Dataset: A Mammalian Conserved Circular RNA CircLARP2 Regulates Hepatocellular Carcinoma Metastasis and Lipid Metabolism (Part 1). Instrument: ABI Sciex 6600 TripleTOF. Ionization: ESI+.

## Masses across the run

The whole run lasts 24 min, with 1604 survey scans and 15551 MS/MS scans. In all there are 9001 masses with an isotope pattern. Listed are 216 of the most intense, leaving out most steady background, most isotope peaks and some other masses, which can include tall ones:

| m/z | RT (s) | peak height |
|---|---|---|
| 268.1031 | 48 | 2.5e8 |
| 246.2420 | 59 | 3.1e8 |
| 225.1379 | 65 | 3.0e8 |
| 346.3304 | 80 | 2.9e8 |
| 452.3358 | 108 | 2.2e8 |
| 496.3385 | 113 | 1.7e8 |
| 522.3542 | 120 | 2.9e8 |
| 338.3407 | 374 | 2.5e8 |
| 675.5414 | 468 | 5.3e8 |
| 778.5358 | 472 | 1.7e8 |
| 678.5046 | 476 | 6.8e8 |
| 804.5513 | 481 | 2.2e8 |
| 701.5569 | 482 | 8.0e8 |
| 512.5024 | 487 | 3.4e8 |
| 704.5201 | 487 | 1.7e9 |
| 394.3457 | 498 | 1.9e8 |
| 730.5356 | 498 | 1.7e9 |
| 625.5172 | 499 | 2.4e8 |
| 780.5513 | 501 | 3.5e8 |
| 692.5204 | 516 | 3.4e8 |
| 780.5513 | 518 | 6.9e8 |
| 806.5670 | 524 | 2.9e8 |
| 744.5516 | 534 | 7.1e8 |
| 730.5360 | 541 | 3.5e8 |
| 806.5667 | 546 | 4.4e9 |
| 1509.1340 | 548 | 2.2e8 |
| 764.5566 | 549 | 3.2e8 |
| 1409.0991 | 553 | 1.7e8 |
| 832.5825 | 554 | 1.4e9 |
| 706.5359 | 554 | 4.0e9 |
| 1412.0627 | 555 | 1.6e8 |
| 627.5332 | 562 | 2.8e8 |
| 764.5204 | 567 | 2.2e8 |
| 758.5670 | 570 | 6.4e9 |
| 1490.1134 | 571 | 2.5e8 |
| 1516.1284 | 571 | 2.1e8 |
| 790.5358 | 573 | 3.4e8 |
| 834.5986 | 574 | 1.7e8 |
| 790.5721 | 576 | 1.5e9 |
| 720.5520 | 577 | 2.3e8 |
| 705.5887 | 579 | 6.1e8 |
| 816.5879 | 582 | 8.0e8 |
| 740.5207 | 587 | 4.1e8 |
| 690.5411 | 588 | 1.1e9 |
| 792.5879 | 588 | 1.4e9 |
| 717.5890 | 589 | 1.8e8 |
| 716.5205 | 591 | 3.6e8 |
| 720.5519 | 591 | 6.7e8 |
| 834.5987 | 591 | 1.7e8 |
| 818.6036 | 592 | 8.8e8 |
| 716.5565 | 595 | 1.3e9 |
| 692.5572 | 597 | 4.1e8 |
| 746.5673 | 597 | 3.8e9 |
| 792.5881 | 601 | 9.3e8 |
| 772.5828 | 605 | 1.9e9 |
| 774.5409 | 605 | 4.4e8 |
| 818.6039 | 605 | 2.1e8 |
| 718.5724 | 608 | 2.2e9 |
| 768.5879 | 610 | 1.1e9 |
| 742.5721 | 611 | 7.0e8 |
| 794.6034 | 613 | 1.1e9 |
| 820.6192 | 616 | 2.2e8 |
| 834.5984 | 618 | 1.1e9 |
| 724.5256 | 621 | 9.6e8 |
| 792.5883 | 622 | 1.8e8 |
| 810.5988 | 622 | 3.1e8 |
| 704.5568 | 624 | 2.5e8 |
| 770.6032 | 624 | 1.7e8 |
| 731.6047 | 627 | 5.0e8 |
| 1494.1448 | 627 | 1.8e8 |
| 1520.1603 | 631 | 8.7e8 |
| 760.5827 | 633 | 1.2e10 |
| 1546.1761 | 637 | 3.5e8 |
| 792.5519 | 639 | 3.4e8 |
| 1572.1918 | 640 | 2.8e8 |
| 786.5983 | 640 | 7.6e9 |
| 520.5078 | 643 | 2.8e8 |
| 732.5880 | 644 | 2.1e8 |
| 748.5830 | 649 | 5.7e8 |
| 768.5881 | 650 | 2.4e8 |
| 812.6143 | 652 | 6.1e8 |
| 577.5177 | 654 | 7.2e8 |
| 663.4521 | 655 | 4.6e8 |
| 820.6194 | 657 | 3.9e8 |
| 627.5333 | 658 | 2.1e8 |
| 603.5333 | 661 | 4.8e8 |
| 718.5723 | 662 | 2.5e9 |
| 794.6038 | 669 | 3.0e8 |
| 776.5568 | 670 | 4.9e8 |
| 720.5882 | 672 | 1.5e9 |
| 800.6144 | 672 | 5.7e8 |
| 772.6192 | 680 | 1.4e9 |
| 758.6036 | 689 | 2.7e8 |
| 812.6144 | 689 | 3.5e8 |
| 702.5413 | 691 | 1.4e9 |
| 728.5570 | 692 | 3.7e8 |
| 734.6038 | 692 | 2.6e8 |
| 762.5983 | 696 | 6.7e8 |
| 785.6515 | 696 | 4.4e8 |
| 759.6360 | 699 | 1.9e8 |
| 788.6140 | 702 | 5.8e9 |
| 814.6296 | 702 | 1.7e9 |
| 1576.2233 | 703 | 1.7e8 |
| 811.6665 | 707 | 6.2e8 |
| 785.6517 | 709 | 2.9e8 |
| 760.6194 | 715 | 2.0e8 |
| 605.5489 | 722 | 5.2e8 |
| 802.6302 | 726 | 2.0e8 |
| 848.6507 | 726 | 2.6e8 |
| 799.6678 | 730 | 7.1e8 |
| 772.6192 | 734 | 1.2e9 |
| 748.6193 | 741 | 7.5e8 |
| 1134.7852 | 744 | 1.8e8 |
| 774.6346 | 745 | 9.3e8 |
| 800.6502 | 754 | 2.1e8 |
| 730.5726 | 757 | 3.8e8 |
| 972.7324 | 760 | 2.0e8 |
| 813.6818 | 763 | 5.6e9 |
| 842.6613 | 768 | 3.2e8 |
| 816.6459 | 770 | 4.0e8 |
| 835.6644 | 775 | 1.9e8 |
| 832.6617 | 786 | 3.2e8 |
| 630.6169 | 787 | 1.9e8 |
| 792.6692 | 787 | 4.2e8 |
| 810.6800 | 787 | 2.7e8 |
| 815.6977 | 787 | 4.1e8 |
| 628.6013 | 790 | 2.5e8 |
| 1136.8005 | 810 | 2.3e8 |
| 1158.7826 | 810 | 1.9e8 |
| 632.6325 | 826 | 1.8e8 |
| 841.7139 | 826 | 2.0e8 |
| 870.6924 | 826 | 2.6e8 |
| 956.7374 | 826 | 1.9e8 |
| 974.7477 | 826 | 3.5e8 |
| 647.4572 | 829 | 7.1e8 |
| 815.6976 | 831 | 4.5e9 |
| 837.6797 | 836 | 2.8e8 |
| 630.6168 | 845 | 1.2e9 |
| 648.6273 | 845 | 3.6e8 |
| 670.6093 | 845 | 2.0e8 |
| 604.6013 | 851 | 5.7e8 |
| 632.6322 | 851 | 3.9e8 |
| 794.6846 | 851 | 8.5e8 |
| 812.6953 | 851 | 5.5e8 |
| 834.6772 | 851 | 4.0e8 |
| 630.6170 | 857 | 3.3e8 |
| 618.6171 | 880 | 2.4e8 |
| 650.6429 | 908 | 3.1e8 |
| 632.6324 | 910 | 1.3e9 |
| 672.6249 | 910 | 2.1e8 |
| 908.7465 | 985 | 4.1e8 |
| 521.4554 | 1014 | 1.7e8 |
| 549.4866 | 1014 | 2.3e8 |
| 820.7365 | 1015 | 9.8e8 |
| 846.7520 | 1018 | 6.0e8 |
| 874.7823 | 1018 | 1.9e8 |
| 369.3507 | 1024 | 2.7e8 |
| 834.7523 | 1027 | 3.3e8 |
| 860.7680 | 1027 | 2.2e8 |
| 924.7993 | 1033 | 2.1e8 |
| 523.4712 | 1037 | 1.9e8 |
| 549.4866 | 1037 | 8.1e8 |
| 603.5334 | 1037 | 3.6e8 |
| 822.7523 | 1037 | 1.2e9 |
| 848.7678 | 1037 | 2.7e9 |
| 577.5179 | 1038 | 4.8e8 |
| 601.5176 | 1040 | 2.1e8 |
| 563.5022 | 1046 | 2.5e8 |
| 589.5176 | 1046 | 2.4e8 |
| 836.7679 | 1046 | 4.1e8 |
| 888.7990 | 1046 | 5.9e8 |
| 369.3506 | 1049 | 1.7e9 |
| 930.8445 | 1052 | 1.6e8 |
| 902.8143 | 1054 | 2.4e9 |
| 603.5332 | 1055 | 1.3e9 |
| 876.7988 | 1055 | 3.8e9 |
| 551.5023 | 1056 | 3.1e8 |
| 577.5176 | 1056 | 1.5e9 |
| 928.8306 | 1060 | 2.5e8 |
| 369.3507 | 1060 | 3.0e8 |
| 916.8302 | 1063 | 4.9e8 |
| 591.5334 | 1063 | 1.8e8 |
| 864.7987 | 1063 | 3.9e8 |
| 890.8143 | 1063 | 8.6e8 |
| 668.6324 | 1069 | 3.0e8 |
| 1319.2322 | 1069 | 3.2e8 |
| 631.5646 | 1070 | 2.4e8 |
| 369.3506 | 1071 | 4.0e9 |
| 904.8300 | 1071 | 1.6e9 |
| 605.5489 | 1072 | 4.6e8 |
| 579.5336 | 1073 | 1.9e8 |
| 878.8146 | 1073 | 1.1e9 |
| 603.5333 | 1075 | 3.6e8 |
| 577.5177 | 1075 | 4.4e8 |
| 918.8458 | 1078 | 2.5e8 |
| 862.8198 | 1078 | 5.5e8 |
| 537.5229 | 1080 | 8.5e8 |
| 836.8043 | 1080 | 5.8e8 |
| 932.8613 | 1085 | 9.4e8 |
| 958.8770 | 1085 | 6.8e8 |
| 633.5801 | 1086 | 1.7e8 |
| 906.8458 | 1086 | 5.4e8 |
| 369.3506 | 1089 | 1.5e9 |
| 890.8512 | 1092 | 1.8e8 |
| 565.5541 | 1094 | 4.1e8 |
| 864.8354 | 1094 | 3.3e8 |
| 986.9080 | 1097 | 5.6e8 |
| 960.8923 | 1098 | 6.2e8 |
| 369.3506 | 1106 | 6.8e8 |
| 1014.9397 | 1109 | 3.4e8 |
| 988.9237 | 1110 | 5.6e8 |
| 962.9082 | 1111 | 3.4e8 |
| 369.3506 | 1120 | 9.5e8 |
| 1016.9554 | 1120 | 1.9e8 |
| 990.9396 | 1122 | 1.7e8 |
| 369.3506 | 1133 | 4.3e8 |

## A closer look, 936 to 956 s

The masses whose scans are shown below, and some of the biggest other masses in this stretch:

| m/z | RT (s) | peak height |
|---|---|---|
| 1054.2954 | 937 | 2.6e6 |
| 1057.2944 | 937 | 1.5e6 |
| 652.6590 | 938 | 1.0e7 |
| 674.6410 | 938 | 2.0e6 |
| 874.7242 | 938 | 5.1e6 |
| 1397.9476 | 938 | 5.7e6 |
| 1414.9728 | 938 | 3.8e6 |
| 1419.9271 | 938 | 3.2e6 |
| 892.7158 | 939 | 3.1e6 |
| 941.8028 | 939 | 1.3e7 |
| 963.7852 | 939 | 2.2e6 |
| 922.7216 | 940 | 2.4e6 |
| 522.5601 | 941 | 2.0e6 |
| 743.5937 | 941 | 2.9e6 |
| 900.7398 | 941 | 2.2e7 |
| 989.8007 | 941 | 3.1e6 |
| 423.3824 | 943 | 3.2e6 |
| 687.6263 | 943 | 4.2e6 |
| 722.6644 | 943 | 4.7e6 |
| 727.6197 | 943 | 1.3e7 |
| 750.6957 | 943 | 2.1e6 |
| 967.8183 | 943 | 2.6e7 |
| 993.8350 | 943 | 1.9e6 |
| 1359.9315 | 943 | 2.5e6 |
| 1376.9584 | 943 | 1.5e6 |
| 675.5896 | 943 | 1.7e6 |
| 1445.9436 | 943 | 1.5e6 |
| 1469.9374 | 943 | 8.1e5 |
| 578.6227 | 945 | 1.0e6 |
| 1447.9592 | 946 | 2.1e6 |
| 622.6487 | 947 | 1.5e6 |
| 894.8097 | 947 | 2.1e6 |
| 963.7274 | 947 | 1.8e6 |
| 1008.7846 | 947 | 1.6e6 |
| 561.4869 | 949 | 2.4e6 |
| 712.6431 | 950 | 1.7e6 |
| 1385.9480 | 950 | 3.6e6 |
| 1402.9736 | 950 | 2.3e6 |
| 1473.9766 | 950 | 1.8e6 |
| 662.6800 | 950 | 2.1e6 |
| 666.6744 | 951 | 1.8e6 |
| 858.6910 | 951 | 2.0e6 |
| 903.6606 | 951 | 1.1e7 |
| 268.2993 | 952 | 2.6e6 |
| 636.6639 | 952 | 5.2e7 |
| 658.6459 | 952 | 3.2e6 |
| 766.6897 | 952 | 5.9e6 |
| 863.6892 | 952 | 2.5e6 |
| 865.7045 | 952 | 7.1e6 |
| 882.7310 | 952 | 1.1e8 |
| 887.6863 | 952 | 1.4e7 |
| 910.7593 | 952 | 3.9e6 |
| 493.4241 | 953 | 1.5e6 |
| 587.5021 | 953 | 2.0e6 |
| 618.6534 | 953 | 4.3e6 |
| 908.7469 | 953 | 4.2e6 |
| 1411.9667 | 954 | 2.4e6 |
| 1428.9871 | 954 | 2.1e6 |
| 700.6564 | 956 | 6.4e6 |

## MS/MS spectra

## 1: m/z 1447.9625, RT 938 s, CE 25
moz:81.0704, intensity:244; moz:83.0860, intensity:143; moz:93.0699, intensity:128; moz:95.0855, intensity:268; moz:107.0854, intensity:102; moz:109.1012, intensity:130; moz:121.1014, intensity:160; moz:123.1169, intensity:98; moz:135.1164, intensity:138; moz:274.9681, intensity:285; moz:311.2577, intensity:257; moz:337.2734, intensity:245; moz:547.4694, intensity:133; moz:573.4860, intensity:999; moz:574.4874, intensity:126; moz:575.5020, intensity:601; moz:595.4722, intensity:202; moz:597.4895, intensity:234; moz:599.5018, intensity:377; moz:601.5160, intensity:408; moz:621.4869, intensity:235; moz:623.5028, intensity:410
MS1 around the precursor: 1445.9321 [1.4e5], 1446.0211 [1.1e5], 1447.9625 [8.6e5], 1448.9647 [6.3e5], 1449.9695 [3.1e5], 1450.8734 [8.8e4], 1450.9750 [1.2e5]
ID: By mass alone: 123.1169 C9H15+, 121.1014 C9H13+, 109.1012 C8H13+, 107.0854 C8H11+, 95.0855 C7H11+, 93.0699 C7H9+, 83.0860 C6H11+, 81.0704 C6H9+.

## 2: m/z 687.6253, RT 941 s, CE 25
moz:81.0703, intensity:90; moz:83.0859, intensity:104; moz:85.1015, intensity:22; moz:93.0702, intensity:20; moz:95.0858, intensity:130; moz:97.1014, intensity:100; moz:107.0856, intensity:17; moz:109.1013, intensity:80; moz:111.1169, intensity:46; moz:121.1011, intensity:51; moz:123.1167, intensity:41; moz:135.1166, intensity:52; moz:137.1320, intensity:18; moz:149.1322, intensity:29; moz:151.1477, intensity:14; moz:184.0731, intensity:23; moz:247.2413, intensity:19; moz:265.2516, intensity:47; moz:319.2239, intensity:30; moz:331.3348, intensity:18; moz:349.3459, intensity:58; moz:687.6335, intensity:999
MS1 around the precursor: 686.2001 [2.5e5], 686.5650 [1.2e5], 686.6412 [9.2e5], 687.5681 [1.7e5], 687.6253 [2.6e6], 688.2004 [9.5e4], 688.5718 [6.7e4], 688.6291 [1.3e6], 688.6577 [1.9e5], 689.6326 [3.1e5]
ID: By mass alone: 149.1322 C11H17+, 135.1166 C10H15+, 123.1167 C9H15+, 121.1011 C9H13+, 111.1169 C8H15+, 109.1013 C8H13+, 107.0856 C8H11+, 97.1014 C7H13+, 95.0858 C7H11+, 93.0702 C7H9+, 85.1015 C6H13+, 83.0859 C6H11+, 81.0703 C6H9+. Candidate ion formulas, none certain: C45H83O4+ 0.31.

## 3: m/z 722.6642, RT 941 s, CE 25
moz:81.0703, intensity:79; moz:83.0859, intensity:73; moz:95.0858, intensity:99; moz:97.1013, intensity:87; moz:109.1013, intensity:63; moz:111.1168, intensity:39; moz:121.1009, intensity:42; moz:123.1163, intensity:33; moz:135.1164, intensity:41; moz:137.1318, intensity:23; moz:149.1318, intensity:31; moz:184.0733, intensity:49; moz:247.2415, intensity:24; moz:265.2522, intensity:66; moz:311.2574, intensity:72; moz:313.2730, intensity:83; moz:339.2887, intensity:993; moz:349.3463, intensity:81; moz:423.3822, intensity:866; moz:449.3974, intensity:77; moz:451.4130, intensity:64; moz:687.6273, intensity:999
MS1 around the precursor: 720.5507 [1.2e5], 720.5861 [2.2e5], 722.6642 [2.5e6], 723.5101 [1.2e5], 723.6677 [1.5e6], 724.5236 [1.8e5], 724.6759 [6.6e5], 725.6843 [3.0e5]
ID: Lipid: DG 18:1_24:1 (C45H84O5, [M+NH4]+). Chain lengths come from the fragments; sn-positions and double-bond positions are open.
Annotated peaks:
m/z 687.6273 C45H83O4+ loss of H2O + NH3
m/z 349.3463 C24H45O+
m/z 339.2887 C21H39O3+
m/z 313.2730 C19H37O3+
m/z 311.2574 C19H35O3+
m/z 265.2522 C18H33O+
m/z 135.1164 C10H15+
m/z 121.1009 C9H13+
m/z 109.1013 C8H13+
m/z 97.1013 C7H13+
m/z 95.0858 C7H11+
m/z 83.0859 C6H11+
m/z 81.0703 C6H9+

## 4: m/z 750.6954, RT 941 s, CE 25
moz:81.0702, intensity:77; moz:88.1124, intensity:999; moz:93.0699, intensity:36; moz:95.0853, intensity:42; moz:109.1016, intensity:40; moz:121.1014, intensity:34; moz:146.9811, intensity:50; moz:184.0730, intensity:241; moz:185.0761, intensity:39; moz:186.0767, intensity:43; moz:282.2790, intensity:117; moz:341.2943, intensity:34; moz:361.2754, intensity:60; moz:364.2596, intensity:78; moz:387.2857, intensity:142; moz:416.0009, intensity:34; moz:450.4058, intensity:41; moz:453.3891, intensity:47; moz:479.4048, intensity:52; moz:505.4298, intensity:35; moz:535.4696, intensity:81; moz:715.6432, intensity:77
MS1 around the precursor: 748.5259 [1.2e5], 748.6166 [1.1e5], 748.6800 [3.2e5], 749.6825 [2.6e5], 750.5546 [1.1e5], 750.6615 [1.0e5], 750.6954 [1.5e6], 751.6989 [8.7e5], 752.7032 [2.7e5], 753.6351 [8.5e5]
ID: Ion formula probably C47H92NO5+.
Annotated peaks:
m/z 282.2790 C18H36NO+
m/z 95.0853 C7H11+
m/z 81.0702 C6H9+

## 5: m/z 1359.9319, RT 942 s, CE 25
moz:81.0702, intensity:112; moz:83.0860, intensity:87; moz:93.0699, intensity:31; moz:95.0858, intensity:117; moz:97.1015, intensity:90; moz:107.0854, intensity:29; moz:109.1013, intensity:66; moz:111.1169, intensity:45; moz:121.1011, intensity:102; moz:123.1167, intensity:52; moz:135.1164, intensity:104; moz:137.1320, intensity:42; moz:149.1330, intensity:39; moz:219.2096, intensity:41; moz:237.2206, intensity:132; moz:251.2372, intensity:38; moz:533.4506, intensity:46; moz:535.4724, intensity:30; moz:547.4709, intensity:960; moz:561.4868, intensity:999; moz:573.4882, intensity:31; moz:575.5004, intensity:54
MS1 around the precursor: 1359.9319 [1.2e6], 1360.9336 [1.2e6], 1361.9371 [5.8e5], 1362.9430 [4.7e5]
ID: By mass alone: 123.1167 C9H15+, 121.1011 C9H13+, 109.1013 C8H13+, 97.1015 C7H13+, 95.0858 C7H11+, 83.0860 C6H11+, 81.0702 C6H9+.

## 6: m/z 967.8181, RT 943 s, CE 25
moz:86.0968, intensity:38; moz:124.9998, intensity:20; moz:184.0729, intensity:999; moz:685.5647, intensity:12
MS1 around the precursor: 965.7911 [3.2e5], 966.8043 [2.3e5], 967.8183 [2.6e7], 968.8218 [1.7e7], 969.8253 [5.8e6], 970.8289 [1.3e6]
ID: Ion formula probably C57H112N2O7P+.
Annotated peaks:
m/z 184.0729 C5H15NO4P+

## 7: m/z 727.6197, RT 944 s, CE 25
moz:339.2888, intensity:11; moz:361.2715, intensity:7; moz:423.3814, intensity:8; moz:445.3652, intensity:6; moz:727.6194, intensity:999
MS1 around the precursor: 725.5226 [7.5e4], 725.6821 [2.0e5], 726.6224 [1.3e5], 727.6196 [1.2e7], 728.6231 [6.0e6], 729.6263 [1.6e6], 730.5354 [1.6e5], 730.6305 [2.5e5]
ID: Appears at about the same time as scan 3, and together they fit one molecule, C45H84O5, as [M+NH4]+ there and [M+Na]+ here. That would make the ion C45H84NaO5+.
Annotated peaks:
m/z 727.6194 C45H84NaO5+ precursor
m/z 445.3652 C27H50NaO3+
m/z 423.3814 C25H52NaO3+
m/z 361.2715 C21H38NaO3+
m/z 339.2888 C21H39O3+

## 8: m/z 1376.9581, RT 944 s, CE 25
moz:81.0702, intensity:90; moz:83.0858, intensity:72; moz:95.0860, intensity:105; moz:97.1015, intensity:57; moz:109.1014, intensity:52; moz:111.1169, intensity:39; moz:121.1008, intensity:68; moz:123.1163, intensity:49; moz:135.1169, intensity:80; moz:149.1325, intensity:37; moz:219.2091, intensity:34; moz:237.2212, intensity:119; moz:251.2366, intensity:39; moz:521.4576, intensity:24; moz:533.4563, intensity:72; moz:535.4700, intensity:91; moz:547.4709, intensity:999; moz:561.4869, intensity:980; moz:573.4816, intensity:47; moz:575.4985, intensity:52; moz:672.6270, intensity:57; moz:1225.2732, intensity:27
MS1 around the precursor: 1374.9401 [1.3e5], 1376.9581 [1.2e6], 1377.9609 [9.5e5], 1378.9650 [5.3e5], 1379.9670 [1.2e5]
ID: By mass alone: 135.1169 C10H15+, 121.1008 C9H13+, 109.1014 C8H13+, 97.1015 C7H13+, 95.0860 C7H11+, 83.0858 C6H11+, 81.0702 C6H9+.

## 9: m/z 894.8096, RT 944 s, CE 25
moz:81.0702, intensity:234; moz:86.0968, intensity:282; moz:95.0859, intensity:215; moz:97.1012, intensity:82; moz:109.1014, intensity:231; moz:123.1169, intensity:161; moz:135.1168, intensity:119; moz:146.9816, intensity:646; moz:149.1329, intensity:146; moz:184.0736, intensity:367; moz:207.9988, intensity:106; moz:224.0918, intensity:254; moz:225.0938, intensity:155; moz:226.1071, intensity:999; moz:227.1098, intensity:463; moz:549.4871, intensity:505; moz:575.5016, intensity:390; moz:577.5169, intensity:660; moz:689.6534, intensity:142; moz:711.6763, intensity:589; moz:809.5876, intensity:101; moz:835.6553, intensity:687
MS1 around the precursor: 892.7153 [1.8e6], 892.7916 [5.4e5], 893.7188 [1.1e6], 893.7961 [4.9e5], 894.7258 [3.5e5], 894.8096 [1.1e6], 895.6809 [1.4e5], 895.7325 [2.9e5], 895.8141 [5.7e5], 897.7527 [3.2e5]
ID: By mass alone: 149.1329 C11H17+, 135.1168 C10H15+, 123.1169 C9H15+, 109.1014 C8H13+, 97.1012 C7H13+, 95.0859 C7H11+, 86.0968 C5H12N+, 81.0702 C6H9+.

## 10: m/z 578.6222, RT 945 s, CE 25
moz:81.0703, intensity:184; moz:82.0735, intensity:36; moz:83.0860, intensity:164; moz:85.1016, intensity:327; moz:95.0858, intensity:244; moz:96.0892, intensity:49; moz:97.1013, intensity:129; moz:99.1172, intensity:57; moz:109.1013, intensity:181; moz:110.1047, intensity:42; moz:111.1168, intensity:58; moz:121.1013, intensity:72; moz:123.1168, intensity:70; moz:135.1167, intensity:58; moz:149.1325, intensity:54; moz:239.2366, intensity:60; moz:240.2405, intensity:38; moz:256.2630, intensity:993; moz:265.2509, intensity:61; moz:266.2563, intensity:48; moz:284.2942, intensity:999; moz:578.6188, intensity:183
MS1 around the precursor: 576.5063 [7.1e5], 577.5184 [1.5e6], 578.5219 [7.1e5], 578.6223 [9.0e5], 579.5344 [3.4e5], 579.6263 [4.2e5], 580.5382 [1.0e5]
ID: Candidate ion formulas, none certain: C39H80NO+ 0.82. Under C39H80NO+: fragments: 284.2942 C18H38NO+, 256.2630 C16H34NO+, 239.2366 C16H31O+, 149.1325 C11H17+, 135.1167 C10H15+, 123.1168 C9H15+, 121.1013 C9H13+, 111.1168 C8H15+, 109.1013 C8H13+, 99.1172 C7H15+, 97.1013 C7H13+, 95.0858 C7H11+, 85.1016 C6H13+, 83.0860 C6H11+, 81.0703 C6H9+.

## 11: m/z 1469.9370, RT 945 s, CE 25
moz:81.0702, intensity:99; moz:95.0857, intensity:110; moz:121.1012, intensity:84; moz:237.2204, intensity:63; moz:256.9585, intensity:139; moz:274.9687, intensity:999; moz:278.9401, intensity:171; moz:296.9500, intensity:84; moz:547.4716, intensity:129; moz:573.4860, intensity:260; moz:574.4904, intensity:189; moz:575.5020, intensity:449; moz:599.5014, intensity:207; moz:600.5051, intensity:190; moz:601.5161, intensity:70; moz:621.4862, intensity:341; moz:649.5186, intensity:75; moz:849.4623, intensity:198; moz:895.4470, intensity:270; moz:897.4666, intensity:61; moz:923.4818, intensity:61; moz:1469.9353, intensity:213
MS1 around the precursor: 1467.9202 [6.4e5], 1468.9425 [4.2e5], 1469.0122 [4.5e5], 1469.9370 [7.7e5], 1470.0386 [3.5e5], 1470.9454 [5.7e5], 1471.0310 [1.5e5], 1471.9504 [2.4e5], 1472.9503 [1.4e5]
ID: Ion formula probably C81H140NaO17P2+. This ion alone may not settle the call. Much of the strong signal is not assigned to this ion.

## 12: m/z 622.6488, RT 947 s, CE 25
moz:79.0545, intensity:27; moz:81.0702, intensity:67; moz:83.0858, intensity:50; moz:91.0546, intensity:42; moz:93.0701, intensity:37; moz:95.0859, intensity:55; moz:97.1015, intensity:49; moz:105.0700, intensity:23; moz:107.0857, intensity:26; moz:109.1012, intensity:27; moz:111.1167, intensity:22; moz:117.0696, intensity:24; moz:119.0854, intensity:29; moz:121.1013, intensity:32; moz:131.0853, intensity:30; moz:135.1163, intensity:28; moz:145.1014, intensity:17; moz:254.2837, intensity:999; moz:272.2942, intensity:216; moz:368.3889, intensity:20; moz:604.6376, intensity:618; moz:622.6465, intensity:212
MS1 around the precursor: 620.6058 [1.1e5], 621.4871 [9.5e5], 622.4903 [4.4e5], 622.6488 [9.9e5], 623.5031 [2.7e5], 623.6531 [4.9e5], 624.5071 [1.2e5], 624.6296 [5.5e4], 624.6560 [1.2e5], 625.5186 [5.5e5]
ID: Likely formula C41H83NO2 ([M+H]+, ion C41H84NO2+).
Possible structures for C41H83NO2 [M+H]+ (probability):
CCCCCCCCCCCCCCCCCCCCCCCC(=O)NC(C)C(O)CCCCCCCCCCCCCC (in silico): 9%
CCCCCCCCCCCCCCCCCCCCCCCC(=O)NCC(O)CCCCCCCCCCCCCCC (in silico): 7%
not listed: 84%
Annotated peaks:
m/z 622.6465 C41H84NO2+ precursor
m/z 604.6376 C41H82NO+ loss of H2O
m/z 272.2942 C17H38NO+
m/z 254.2837 C17H36N+
m/z 97.1015 C7H13+
m/z 95.0859 C7H11+
m/z 91.0546 C7H7+
m/z 83.0858 C6H11+
m/z 81.0702 C6H9+

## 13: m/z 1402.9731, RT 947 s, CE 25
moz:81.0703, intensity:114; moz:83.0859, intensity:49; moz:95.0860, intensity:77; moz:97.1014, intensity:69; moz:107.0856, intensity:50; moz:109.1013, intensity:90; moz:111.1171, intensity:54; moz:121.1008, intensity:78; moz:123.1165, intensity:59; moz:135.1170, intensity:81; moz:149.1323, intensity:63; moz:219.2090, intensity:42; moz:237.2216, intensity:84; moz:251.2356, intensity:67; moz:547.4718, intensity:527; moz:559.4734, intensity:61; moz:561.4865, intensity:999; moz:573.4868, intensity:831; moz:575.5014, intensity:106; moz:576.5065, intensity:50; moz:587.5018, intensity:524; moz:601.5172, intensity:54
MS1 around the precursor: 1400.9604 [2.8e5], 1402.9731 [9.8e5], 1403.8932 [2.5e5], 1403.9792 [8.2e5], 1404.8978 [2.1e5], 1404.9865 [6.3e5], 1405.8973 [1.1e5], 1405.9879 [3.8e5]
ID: By mass alone: 149.1323 C11H17+, 135.1170 C10H15+, 123.1165 C9H15+, 121.1008 C9H13+, 111.1171 C8H15+, 109.1013 C8H13+, 97.1014 C7H13+, 95.0860 C7H11+, 81.0703 C6H9+.

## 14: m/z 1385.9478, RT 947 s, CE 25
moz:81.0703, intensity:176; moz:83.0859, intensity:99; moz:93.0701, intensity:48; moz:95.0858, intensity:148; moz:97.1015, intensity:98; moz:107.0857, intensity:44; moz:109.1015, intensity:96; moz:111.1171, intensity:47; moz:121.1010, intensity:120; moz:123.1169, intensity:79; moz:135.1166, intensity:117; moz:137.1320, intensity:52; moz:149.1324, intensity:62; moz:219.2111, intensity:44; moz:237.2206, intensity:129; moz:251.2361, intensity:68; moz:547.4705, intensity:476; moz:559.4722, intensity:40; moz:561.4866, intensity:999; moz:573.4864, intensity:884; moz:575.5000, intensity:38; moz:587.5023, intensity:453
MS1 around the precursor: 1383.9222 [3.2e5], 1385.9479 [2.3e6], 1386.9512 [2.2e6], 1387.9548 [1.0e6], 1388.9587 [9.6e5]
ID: By mass alone: 149.1324 C11H17+, 135.1166 C10H15+, 123.1169 C9H15+, 121.1010 C9H13+, 109.1015 C8H13+, 97.1015 C7H13+, 95.0858 C7H11+, 83.0859 C6H11+, 81.0703 C6H9+.

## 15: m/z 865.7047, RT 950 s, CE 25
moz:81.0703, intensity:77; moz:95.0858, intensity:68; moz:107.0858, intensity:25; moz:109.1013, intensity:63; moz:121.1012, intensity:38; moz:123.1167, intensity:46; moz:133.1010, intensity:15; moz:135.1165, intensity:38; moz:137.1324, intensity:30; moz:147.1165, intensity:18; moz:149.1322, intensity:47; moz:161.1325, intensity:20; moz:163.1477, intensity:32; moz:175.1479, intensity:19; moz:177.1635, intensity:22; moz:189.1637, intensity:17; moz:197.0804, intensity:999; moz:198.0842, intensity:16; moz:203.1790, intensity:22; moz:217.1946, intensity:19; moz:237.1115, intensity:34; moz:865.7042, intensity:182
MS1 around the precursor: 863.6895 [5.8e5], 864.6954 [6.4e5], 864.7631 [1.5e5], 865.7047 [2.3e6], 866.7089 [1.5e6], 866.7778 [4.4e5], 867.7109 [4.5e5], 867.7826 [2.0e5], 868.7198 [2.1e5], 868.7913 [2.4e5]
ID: Ion formula probably C59H93O4+. This ion alone may not settle the call.
Annotated peaks:
m/z 865.7042 C59H93O4+ precursor
m/z 197.0804 C10H13O4+
m/z 149.1322 C11H17+
m/z 123.1167 C9H15+
m/z 109.1013 C8H13+
m/z 95.0858 C7H11+
m/z 81.0703 C6H9+

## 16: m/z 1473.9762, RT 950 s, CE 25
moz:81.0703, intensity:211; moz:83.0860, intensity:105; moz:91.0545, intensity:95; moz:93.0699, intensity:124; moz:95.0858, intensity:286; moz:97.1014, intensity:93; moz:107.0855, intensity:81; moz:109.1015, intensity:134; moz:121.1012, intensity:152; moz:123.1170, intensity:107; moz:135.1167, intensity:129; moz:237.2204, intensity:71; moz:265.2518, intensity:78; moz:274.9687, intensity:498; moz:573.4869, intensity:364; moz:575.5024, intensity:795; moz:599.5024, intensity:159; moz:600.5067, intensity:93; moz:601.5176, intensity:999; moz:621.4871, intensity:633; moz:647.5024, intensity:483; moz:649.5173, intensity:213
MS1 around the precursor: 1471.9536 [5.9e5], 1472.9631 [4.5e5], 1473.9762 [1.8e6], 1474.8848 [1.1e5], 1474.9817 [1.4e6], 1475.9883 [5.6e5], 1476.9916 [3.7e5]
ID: By mass alone: 135.1167 C10H15+, 123.1170 C9H15+, 121.1012 C9H13+, 109.1015 C8H13+, 107.0855 C8H11+, 97.1014 C7H13+, 95.0858 C7H11+, 93.0699 C7H9+, 91.0545 C7H7+, 83.0860 C6H11+, 81.0703 C6H9+.

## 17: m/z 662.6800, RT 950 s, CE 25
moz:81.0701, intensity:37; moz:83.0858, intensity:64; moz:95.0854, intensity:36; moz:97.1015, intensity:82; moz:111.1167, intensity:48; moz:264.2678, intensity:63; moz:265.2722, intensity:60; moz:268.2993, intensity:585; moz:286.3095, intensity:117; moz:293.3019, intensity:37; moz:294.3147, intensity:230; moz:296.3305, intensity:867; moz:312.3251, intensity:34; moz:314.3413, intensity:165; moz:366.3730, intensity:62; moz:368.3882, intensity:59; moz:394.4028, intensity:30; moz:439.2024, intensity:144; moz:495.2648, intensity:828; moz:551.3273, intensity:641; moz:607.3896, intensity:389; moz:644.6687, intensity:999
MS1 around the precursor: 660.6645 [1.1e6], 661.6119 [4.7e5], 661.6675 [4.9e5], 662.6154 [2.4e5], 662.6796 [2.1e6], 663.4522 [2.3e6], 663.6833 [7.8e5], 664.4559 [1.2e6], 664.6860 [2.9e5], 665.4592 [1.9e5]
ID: By mass alone: 97.1015 C7H13+, 83.0858 C6H11+.

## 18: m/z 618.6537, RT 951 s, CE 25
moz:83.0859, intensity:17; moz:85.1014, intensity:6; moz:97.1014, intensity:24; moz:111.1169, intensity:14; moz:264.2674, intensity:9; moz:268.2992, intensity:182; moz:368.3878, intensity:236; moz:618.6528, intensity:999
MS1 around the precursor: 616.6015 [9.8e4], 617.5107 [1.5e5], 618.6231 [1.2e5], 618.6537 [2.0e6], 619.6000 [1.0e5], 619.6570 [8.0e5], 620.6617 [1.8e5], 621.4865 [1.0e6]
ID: Likely formula C42H83NO ([M+H]+, ion C42H84NO+).
Possible structures for C42H83NO [M+H]+ (probability):
N-[(Z)-octadec-9-enyl]tetracosanamide, CCCCCCCCC=CCCCCCCCCNC(=O)CCCCCCCCCCCCCCCCCCCCCCC: 50%
not listed: 50%
Annotated peaks:
m/z 618.6528 C42H84NO+ precursor
m/z 368.3878 C24H50NO+
m/z 268.2992 C18H38N+
m/z 111.1169 C8H15+
m/z 97.1014 C7H13+
m/z 83.0859 C6H11+

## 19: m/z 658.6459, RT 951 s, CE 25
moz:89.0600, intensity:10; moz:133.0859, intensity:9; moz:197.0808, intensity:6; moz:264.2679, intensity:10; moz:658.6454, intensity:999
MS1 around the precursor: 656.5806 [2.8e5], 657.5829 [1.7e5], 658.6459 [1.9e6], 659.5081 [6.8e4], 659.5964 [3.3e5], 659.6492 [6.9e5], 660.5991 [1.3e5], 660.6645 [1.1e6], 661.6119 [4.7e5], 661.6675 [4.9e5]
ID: Likely formula C42H85NO2 ([M+Na]+, ion C42H85NNaO2+). This ion alone may not settle the call.
Annotated peaks:
m/z 658.6454 C42H85NNaO2+ precursor
m/z 264.2679 C18H34N+

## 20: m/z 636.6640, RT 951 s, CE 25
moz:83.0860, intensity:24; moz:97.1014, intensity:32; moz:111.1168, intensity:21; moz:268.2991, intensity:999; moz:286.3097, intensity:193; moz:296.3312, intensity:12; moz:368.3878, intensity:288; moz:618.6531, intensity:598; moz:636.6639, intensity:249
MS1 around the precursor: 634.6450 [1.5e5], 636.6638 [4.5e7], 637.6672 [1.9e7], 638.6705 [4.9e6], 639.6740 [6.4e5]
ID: Appears at about the same time as scan 19, and together they fit one molecule, C42H85NO2, as [M+Na]+ there and [M+H]+ here. [M+H]+ of C42H85NO2; a weak lead is N-[(2S,3R)-3-hydroxyoctadecan-2-yl]tetracosanamide, CCCCCCCCCCCCCCCCCCCCCCCC(=O)NC(C)C(O)CCCCCCCCCCCCCCC or something close to it.
Annotated peaks:
m/z 636.6639 C42H86NO2+ precursor
m/z 368.3878 C24H50NO+
m/z 286.3097 C18H40NO+
m/z 268.2991 C18H38N+

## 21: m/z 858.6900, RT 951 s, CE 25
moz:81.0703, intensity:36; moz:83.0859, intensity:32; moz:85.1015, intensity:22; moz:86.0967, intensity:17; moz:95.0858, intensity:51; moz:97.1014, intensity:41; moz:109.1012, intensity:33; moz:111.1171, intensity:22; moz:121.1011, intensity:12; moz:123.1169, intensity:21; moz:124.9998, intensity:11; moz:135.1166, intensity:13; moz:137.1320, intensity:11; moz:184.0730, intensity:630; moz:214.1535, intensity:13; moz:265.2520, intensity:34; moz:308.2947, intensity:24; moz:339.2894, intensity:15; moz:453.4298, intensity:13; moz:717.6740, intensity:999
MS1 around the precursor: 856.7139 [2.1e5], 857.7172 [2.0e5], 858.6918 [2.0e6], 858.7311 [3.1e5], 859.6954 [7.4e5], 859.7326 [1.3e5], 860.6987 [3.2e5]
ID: Ion formula C49H97NO8P+; adduct and structure open. Likely class: Glycerophospholipids.
Annotated peaks:
m/z 717.6740 C47H89O4+ loss of C2H8NO4P
m/z 184.0730 C5H15NO4P+
m/z 97.1014 C7H13+
m/z 95.0858 C7H11+

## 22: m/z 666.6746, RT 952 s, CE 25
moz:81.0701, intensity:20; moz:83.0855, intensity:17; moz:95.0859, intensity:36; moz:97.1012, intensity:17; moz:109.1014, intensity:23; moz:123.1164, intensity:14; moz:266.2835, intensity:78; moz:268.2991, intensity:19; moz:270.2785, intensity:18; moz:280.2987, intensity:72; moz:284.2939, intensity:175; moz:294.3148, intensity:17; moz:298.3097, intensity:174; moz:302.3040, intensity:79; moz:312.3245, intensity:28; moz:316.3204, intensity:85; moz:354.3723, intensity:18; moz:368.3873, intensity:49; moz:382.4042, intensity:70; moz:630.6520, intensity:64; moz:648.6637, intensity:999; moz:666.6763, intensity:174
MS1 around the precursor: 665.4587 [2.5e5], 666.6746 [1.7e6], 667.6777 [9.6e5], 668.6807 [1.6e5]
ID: Tentatively the lipid Cer 43:0;O2 (C43H87NO3, [M+H]+).
Annotated peaks:
m/z 666.6763 C43H88NO3+ precursor
m/z 648.6637 C43H86NO2+ loss of H2O
m/z 382.4042 C25H52NO+
m/z 316.3204 C19H42NO2+
m/z 298.3097 C19H40NO+
m/z 266.2835 C18H36N+

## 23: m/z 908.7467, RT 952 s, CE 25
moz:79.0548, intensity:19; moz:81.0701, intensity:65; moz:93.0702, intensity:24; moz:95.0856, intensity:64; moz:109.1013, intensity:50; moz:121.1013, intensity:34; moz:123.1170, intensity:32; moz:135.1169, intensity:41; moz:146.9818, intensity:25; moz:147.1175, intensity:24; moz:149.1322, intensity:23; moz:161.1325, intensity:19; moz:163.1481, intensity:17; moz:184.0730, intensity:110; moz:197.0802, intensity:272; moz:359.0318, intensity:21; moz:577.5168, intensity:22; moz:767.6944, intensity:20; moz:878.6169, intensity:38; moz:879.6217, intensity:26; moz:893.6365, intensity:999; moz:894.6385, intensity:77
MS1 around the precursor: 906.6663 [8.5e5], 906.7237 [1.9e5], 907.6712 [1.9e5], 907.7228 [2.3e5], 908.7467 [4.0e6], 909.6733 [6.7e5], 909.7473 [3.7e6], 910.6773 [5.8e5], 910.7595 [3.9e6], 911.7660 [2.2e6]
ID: By mass alone: 109.1013 C8H13+, 95.0856 C7H11+, 81.0701 C6H9+.

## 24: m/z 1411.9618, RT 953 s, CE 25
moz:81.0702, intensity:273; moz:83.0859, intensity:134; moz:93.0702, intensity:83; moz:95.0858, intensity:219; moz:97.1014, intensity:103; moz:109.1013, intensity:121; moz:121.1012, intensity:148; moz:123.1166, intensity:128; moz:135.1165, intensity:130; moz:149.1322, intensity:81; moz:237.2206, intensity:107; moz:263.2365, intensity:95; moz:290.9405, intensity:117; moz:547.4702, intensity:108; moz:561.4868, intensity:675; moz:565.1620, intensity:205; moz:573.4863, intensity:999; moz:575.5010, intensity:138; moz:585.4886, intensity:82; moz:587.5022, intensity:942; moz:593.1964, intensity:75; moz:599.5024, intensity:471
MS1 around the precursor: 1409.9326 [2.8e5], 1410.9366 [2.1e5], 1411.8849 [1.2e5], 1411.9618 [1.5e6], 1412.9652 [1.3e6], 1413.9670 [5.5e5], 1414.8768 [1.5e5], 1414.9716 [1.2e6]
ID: By mass alone: 149.1322 C11H17+, 135.1165 C10H15+, 123.1166 C9H15+, 121.1012 C9H13+, 109.1013 C8H13+, 97.1014 C7H13+, 95.0858 C7H11+, 93.0702 C7H9+, 83.0859 C6H11+, 81.0702 C6H9+.

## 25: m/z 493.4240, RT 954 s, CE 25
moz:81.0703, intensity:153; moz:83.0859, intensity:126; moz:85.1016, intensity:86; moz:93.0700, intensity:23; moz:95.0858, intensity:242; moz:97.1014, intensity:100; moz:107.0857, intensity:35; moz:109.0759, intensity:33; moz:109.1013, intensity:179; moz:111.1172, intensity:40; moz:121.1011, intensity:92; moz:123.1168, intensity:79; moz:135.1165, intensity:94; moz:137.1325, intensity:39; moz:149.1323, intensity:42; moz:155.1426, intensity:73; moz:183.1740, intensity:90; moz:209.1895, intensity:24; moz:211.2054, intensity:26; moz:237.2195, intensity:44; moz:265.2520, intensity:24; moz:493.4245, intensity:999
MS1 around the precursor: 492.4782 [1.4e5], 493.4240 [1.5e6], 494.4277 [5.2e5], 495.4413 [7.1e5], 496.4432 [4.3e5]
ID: Ion formula C31H57O4+; adduct and structure open. Likely class: Glycerolipids.
Annotated peaks:
m/z 493.4245 C31H57O4+ precursor
m/z 265.2520 C18H33O+
m/z 211.2054 C14H27O+
m/z 209.1895 C14H25O+
m/z 183.1740 C12H23O+
m/z 155.1426 C10H19O+
m/z 149.1323 C11H17+
m/z 137.1325 C10H17+
m/z 135.1165 C10H15+
m/z 123.1168 C9H15+
m/z 121.1011 C9H13+
m/z 111.1172 C8H15+
m/z 109.1013 C8H13+
m/z 107.0857 C8H11+
m/z 97.1014 C7H13+
m/z 95.0858 C7H11+
m/z 93.0700 C7H9+
m/z 85.1016 C6H13+
m/z 83.0859 C6H11+
m/z 81.0703 C6H9+

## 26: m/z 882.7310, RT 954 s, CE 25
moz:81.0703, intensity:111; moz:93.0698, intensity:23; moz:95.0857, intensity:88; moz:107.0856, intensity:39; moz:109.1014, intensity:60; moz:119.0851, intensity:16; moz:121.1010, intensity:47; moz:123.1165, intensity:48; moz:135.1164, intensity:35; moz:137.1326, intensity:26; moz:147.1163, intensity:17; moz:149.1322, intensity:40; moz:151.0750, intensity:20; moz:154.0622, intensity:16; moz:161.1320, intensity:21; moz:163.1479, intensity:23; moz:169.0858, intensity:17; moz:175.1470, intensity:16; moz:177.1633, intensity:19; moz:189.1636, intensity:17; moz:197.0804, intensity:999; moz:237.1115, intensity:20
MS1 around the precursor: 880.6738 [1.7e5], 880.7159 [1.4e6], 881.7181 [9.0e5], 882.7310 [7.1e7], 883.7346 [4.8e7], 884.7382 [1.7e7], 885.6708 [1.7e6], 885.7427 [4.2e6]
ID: Appears at about the same time as scan 15, and together they fit one molecule, C59H92O4, as [M+H]+ there and [M+NH4]+ here. [M+NH4]+ of C59H92O4, probably Ubiquinol, COc1c(O)c(C)c(CC=C(C)CCC=C(C)CCC=C(C)CCC=C(C)CCC=C(C)CCC=C(C)CCC=C(C)CCC=C(C)CCC=C(C)CCC=C(C)C)c(O)c1OC. Likely class: Prenol lipids.
Possible structures for C59H92O4 [M+NH4]+ (probability):
Ubiquinol, COc1c(O)c(C)c(CC=C(C)CCC=C(C)CCC=C(C)CCC=C(C)CCC=C(C)CCC=C(C)CCC=C(C)CCC=C(C)CCC=C(C)CCC=C(C)C)c(O)c1OC: 74%
not listed: 26%
Annotated peaks:
m/z 197.0804 C10H13O4+
m/z 149.1322 C11H17+
m/z 123.1165 C9H15+
m/z 121.1010 C9H13+
m/z 109.1014 C8H13+
m/z 95.0857 C7H11+
m/z 81.0703 C6H9+

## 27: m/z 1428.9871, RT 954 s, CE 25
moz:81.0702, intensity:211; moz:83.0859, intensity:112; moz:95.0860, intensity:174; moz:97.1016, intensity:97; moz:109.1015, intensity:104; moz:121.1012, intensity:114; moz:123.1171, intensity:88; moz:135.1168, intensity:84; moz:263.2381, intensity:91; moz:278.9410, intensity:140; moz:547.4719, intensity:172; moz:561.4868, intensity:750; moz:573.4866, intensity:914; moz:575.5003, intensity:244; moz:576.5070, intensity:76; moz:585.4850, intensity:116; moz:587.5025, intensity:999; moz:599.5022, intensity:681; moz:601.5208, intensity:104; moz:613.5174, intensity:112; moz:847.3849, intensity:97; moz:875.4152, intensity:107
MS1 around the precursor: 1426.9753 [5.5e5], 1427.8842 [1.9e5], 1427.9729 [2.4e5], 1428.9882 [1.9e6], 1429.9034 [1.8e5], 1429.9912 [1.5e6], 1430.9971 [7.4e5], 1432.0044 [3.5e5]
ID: By mass alone: 135.1168 C10H15+, 123.1171 C9H15+, 121.1012 C9H13+, 109.1015 C8H13+, 97.1016 C7H13+, 95.0860 C7H11+, 83.0859 C6H11+, 81.0702 C6H9+.

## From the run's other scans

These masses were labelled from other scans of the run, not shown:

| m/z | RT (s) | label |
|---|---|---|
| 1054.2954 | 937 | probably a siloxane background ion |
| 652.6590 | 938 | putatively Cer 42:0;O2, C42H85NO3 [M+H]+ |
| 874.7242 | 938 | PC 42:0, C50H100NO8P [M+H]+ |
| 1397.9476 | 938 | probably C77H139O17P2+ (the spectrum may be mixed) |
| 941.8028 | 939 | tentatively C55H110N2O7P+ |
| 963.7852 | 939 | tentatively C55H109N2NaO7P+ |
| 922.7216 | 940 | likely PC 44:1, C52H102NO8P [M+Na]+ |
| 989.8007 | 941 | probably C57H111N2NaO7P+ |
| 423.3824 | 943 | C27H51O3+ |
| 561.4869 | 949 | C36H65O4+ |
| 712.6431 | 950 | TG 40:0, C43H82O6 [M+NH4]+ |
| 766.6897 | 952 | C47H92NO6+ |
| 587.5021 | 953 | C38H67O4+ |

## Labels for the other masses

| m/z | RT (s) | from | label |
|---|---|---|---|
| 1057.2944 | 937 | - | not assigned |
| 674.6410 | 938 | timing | probably [M+Na]+ of the molecule that gives 652.6590 (putatively Cer 42:0;O2) |
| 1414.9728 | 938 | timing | probably [M+NH4]+ of the molecule that gives 1397.9476 (C77H138O17P2) |
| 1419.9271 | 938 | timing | probably [M+Na]+ of the molecule that gives 1397.9476 (C77H138O17P2) |
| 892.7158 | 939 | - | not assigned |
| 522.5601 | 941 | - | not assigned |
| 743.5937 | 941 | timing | probably [M+K]+ of the molecule that gives 722.6644 (DG 18:1_24:1) |
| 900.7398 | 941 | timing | probably [M+H]+ of the molecule that gives 922.7216 (likely PC 44:1) |
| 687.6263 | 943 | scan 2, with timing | probably [M+H-H2O]+ of the molecule that gives 722.6644 (DG 18:1_24:1) |
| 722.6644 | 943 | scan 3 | DG 18:1_24:1, C45H84O5 [M+NH4]+ |
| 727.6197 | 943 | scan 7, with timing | probably [M+Na]+ of the molecule that gives 722.6644 (DG 18:1_24:1) |
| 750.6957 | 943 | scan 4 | tentatively C47H92NO5+ |
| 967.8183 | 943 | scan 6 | tentatively C57H112N2O7P+ |
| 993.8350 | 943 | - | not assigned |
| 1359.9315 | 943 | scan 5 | not assigned |
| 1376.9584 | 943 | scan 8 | not assigned |
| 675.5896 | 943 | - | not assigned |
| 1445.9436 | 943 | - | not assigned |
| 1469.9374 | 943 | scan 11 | tentatively C81H140NaO17P2+ (the spectrum may be mixed) |
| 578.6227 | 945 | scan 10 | not assigned |
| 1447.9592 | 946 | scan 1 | not assigned |
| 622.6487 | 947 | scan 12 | probably C41H83NO2 [M+H]+ |
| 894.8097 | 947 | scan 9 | not assigned |
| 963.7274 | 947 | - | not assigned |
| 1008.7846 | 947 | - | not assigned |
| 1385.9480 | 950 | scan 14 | not assigned |
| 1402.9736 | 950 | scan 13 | not assigned |
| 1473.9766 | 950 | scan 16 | not assigned |
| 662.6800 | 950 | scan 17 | not assigned |
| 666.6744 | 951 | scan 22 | tentatively Cer 43:0;O2, C43H87NO3 [M+H]+ |
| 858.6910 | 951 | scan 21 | C49H97NO8P+ |
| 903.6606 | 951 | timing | probably [M+K]+ of the molecule that gives 882.7310 (likely Ubiquinol) |
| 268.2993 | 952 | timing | probably an in-source fragment of the molecule that gives 636.6639 (C42H85NO2) |
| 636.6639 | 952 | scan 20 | tentatively N-[(2S,3R)-3-hydroxyoctadecan-2-yl]tetracosanamide or an isomer, C42H85NO2 [M+H]+ |
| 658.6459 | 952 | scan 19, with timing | probably [M+Na]+ of the molecule that gives 636.6639 (C42H85NO2) |
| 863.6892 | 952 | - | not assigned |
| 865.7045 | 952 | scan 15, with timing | probably [M+H]+ of the molecule that gives 882.7310 (likely Ubiquinol) |
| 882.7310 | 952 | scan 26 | likely Ubiquinol, C59H92O4 [M+NH4]+ |
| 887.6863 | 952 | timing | probably [M+Na]+ of the molecule that gives 882.7310 (likely Ubiquinol) |
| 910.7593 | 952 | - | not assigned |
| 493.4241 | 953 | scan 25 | C31H57O4+ |
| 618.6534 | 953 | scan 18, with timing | probably [M+H-H2O]+ of the molecule that gives 636.6639 (C42H85NO2) |
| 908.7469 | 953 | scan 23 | not assigned |
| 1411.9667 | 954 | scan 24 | not assigned |
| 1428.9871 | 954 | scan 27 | not assigned |
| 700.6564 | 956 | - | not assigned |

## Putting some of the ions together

- At 938 s, 2 masses probably come from one molecule, putatively Cer 42:0;O2 (C42H85NO3): 652.6590 [M+H]+ and 674.6410 [M+Na]+.
- At 938 s, 3 masses probably come from one molecule, C77H138O17P2: 1397.9476 [M+H]+, 1419.9271 [M+Na]+ and 1414.9728 [M+NH4]+.
- At 940 s, 2 masses probably come from one molecule, likely PC 44:1 (C52H102NO8P): 922.7216 [M+Na]+ and 900.7398 [M+H]+.
- At 943 s, 4 masses probably come from one molecule, DG 18:1_24:1 (C45H84O5): 722.6644 [M+NH4]+, 727.6197 [M+Na]+, 743.5937 [M+K]+ and 687.6263 [M+H-H2O]+.
- At 952 s, 4 masses probably come from one molecule, likely Ubiquinol (C59H92O4): 882.7310 [M+NH4]+, 865.7045 [M+H]+, 887.6863 [M+Na]+ and 903.6606 [M+K]+.
- At 952 s, 4 masses probably come from one molecule, tentatively N-[(2S,3R)-3-hydroxyoctadecan-2-yl]tetracosanamide or an isomer (C42H85NO2): 636.6639 [M+H]+, 658.6459 [M+Na]+, 618.6534 [M+H-H2O]+ and 268.2993 fragment.